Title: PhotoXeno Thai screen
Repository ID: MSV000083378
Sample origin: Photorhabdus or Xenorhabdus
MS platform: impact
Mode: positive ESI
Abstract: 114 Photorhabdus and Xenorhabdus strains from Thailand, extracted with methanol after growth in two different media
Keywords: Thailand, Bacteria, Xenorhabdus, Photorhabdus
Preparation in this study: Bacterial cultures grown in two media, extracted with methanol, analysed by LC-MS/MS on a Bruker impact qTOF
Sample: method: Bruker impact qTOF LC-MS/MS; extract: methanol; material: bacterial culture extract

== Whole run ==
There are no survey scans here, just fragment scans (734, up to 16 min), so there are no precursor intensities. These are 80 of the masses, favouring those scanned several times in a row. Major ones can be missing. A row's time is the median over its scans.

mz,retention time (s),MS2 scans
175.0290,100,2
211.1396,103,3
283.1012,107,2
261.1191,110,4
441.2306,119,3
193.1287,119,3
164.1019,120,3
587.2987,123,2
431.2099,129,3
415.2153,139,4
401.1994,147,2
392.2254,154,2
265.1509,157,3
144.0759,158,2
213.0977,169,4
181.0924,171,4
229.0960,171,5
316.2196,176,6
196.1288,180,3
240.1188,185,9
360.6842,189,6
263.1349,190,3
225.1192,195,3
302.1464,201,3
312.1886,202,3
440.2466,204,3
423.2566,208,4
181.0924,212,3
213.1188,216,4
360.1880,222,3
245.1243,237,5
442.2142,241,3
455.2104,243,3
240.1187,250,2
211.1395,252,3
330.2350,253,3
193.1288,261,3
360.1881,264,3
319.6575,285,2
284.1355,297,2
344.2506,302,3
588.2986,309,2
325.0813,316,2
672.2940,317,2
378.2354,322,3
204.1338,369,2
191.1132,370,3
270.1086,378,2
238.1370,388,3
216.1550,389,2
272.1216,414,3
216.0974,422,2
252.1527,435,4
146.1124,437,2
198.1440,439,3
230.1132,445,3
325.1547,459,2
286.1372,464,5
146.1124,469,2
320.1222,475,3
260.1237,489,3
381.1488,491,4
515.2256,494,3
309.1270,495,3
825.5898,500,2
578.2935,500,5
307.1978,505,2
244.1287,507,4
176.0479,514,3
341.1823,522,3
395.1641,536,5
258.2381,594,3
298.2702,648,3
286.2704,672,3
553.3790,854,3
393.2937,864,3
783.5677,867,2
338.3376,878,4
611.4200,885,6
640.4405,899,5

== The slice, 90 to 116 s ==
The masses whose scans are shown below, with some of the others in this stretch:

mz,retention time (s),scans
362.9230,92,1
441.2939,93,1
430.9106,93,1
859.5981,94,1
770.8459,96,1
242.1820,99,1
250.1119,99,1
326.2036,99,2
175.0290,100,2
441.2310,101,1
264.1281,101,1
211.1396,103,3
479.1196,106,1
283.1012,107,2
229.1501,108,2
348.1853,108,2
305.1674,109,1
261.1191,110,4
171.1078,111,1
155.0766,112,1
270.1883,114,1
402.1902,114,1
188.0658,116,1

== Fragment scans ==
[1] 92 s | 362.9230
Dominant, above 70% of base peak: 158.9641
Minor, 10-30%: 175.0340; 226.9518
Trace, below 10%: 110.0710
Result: Reads as salt cluster ion. A better scan would help confirm this. (p = 0.73)

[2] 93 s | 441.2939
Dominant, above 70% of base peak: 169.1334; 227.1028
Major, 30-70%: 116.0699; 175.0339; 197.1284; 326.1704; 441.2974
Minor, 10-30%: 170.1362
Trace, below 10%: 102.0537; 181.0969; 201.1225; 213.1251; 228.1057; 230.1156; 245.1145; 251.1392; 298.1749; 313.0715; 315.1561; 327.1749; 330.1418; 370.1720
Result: Small ions: 116.0699 C5H10NO2+, 102.0537 C4H8NO2+. Formula: undetermined. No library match.

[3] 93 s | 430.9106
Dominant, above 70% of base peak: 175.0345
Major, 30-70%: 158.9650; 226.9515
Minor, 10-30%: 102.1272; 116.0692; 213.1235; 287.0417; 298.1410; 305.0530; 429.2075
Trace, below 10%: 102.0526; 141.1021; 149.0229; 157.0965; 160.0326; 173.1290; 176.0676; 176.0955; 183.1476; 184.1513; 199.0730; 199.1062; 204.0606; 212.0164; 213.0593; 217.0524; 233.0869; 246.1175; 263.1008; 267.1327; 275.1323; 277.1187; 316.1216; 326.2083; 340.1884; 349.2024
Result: Reads as salt cluster ion. A better scan would help confirm this. (p = 0.70)

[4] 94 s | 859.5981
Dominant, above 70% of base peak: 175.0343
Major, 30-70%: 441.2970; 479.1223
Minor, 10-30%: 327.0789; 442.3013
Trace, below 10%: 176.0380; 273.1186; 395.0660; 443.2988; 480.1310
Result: Ion formula C52H84NaO8+; adduct and structure open. A better scan would help confirm this. (p = 0.93).
Annotated peaks: 175.0343 C8H8NaO3+

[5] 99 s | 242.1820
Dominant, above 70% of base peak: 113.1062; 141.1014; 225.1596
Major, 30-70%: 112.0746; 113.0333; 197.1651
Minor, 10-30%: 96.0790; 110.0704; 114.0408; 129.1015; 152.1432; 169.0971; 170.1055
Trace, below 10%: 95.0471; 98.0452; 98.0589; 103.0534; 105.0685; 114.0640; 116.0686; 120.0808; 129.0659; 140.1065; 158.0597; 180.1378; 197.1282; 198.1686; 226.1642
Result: Ion formula probably C12H24N3O2+. A better scan would help confirm this. (p = 0.76).
Ranked candidates for C12H23N3O2 [M+H]+: 18% 3-(4-aminobutyl)-6-(2-methylpropyl)piperazine-2,5-dione, CC(C)CC1NC(=O)C(CCCCN)NC1=O | 4% 3-(4-aminobutyl)-6-[(2S)-butan-2-yl]piperazine-2,5-dione, CCC(C)C1NC(=O)C(CCCCN)NC1=O (in silico) | 78% not listed
Annotated peaks: 225.1596 C12H21N2O2+ (loss of NH3) | 197.1651 C11H21N2O+ (loss of CH3NO) | 197.1282 C10H17N2O2+ (loss of C2H7N) | 180.1378 C11H18NO+ (loss of CH6N2O) | 169.0971 C8H13N2O2+ (loss of C4H11N) | 152.1432 C10H18N+ (loss of C2H6N2O2) | 141.1014 C7H13N2O+ | 140.1065 C8H14NO+ | 129.1015 C6H13N2O+ | 129.0659 C5H9N2O2+ | 116.0686 C5H10NO2+ | 114.0640 C4H8N3O+ | 113.1062 C6H13N2+ | 113.0333 C4H5N2O2+ | 112.0746 C6H10NO+ | 110.0704 C5H8N3+ | 105.0685 C8H9+ | 103.0534 C8H7+ | 98.0589 C5H8NO+ | 96.0790 C6H10N+

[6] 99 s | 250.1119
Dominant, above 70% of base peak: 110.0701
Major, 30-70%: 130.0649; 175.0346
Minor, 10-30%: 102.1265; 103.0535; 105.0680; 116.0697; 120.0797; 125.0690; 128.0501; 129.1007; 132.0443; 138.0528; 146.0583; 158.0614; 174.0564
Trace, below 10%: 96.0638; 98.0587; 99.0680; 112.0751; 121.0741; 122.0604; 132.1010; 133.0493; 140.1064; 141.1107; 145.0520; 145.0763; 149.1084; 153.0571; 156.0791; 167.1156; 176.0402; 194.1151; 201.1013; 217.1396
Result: Small ions: 116.0697 C5H10NO2+, 102.1265 C6H16N+. Formula: undetermined. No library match.

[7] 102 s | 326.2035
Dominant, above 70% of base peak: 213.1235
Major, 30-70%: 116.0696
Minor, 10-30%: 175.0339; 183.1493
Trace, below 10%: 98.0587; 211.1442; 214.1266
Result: [M+H]+ of C16H27N3O4; a weak lead is Ile-Pro-Pro, CCC(C)C(N)C(=O)N1CCCC1C(=O)N1CCCC1C(=O)O or something close to it. (p = 0.52).
Ranked candidates for C16H27N3O4 [M+H]+: 38% Ile-Pro-Pro, CCC(C)C(N)C(=O)N1CCCC1C(=O)N1CCCC1C(=O)O | 30% Leu-Pro-Pro, CC(C)CC(N)C(=O)N1CCCC1C(=O)N1CCCC1C(=O)O | 32% not listed
Annotated peaks: 213.1235 C10H17N2O3+ | 211.1442 C11H19N2O2+ | 183.1493 C10H19N2O+ | 116.0696 C5H10NO2+ | 98.0587 C5H8NO+

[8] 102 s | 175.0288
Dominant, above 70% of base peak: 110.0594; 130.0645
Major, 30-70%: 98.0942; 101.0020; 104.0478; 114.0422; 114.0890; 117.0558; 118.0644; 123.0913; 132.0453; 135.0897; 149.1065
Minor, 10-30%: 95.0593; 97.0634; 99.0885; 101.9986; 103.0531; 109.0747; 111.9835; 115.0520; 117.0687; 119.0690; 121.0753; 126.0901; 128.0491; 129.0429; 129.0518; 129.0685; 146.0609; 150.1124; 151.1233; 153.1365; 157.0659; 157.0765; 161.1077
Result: Formula: undetermined. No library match.

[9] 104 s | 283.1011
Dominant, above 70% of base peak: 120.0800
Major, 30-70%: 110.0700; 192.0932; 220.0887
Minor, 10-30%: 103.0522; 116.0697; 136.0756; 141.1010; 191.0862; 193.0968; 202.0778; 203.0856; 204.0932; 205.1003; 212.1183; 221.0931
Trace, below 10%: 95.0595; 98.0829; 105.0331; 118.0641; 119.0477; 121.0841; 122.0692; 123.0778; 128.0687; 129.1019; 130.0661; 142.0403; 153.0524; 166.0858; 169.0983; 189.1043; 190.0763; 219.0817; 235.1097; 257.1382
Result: Ion formula C14H16N2NaO3+; adduct and structure open. This ion alone may not settle the call.

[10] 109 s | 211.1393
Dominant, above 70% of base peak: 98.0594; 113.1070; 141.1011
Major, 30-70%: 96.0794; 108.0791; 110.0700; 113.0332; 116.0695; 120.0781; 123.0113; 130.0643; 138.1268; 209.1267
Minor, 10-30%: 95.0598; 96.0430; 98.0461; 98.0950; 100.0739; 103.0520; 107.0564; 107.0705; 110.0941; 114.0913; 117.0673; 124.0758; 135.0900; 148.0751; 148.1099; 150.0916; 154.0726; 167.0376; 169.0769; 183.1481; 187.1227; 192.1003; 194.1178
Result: Small ions: 116.0695 C5H10NO2+, 113.1070 C6H13N2+, 98.0950 C6H12N+. Formula: undetermined. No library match.

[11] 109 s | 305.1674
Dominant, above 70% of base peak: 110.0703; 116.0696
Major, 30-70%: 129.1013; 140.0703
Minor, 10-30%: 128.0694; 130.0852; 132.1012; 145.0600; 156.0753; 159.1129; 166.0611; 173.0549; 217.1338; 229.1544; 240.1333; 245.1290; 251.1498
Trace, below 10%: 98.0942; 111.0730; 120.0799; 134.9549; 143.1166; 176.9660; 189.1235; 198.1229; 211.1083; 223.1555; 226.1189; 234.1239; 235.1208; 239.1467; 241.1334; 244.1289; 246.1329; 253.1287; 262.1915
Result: Losses from the precursor: C6H10O4 to 159.1129. Small ions: 116.0696 C5H10NO2+, 98.0942 C6H12N+. Formula candidates: C13H25N2O6+, score 0.16. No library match.

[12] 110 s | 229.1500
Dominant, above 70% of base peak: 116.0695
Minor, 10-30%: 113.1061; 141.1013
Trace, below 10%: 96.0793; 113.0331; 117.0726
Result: Formula: undetermined. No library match.

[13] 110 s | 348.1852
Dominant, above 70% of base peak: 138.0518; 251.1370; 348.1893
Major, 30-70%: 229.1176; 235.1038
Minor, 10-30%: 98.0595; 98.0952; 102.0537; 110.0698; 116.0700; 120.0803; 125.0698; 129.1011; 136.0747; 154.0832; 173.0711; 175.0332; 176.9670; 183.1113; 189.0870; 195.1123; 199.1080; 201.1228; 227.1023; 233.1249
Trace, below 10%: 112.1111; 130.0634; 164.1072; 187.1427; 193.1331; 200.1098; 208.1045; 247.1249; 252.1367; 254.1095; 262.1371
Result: Small ions: 116.0700 C5H10NO2+, 112.1111 C7H14N+, 102.0537 C4H8NO2+, 98.0952 C6H12N+. Formula: undetermined. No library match.

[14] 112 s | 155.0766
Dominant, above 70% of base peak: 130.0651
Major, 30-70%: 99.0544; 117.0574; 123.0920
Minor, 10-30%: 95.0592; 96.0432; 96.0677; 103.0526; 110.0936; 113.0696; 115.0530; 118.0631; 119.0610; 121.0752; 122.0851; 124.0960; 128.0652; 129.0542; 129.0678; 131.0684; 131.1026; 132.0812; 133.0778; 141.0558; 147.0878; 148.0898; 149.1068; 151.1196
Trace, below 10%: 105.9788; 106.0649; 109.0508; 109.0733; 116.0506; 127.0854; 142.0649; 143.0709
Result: Losses from the precursor: HCN to 128.0652. Formula: undetermined. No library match.

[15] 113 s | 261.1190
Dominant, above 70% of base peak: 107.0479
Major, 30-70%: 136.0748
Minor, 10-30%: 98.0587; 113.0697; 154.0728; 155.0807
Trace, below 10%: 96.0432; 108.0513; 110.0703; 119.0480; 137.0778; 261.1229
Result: Likely cyclo(tyrosyl-prolyl), O=C1NC(Cc2ccc(O)cc2)C(=O)N2CCCC12 or a close isomer (C14H16N2O3, [M+H]+). (p = 0.87). Likely class: Carboxylic acids and derivatives.
Annotated peaks: 261.1229 C14H17N2O3+ (precursor) | 155.0807 C7H11N2O2+ | 136.0748 C8H10NO+ | 119.0480 C8H7O+ | 113.0697 C5H9N2O+ | 107.0479 C7H7O+ | 98.0587 C5H8NO+ | 96.0432 C5H6NO+

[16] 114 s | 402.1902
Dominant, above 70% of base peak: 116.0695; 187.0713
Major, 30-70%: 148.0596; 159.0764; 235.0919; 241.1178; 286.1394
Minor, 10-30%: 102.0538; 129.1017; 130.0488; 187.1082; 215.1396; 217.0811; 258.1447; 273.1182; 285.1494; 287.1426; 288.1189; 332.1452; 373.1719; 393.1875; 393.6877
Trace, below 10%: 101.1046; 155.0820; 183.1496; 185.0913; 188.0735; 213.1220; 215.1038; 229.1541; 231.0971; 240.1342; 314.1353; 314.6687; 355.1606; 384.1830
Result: Small ions: 116.0695 C5H10NO2+, 102.0538 C4H8NO2+. Formula: undetermined. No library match.

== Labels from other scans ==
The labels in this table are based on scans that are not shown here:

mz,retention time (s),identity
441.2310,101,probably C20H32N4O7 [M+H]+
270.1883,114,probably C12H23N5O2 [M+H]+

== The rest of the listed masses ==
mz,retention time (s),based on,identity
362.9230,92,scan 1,probably a salt cluster ion
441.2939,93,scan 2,unlabelled
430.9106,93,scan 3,probably a salt cluster ion
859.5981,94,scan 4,probably C52H84NaO8+
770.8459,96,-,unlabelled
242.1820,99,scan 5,tentatively C12H24N3O2+
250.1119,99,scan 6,unlabelled
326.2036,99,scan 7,"tentatively Ile-Pro-Pro or an isomer, C16H27N3O4 [M+H]+"
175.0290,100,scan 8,unlabelled
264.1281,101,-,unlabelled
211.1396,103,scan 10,unlabelled
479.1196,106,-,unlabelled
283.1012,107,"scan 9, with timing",probably [M+Na]+ of the molecule that gives 261.1191 (likely cyclo(tyrosyl-prolyl) or an isomer)
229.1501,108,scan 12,unlabelled
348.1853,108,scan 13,unlabelled
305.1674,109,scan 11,unlabelled
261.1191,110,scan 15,"likely cyclo(tyrosyl-prolyl) or an isomer, C14H16N2O3 [M+H]+"
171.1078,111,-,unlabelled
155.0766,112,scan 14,unlabelled
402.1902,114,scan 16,unlabelled
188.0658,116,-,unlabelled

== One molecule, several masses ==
- At 110 s, 2 masses probably come from one molecule, likely cyclo(tyrosyl-prolyl) or an isomer (C14H16N2O3): 261.1191 [M+H]+ and 283.1012 [M+Na]+.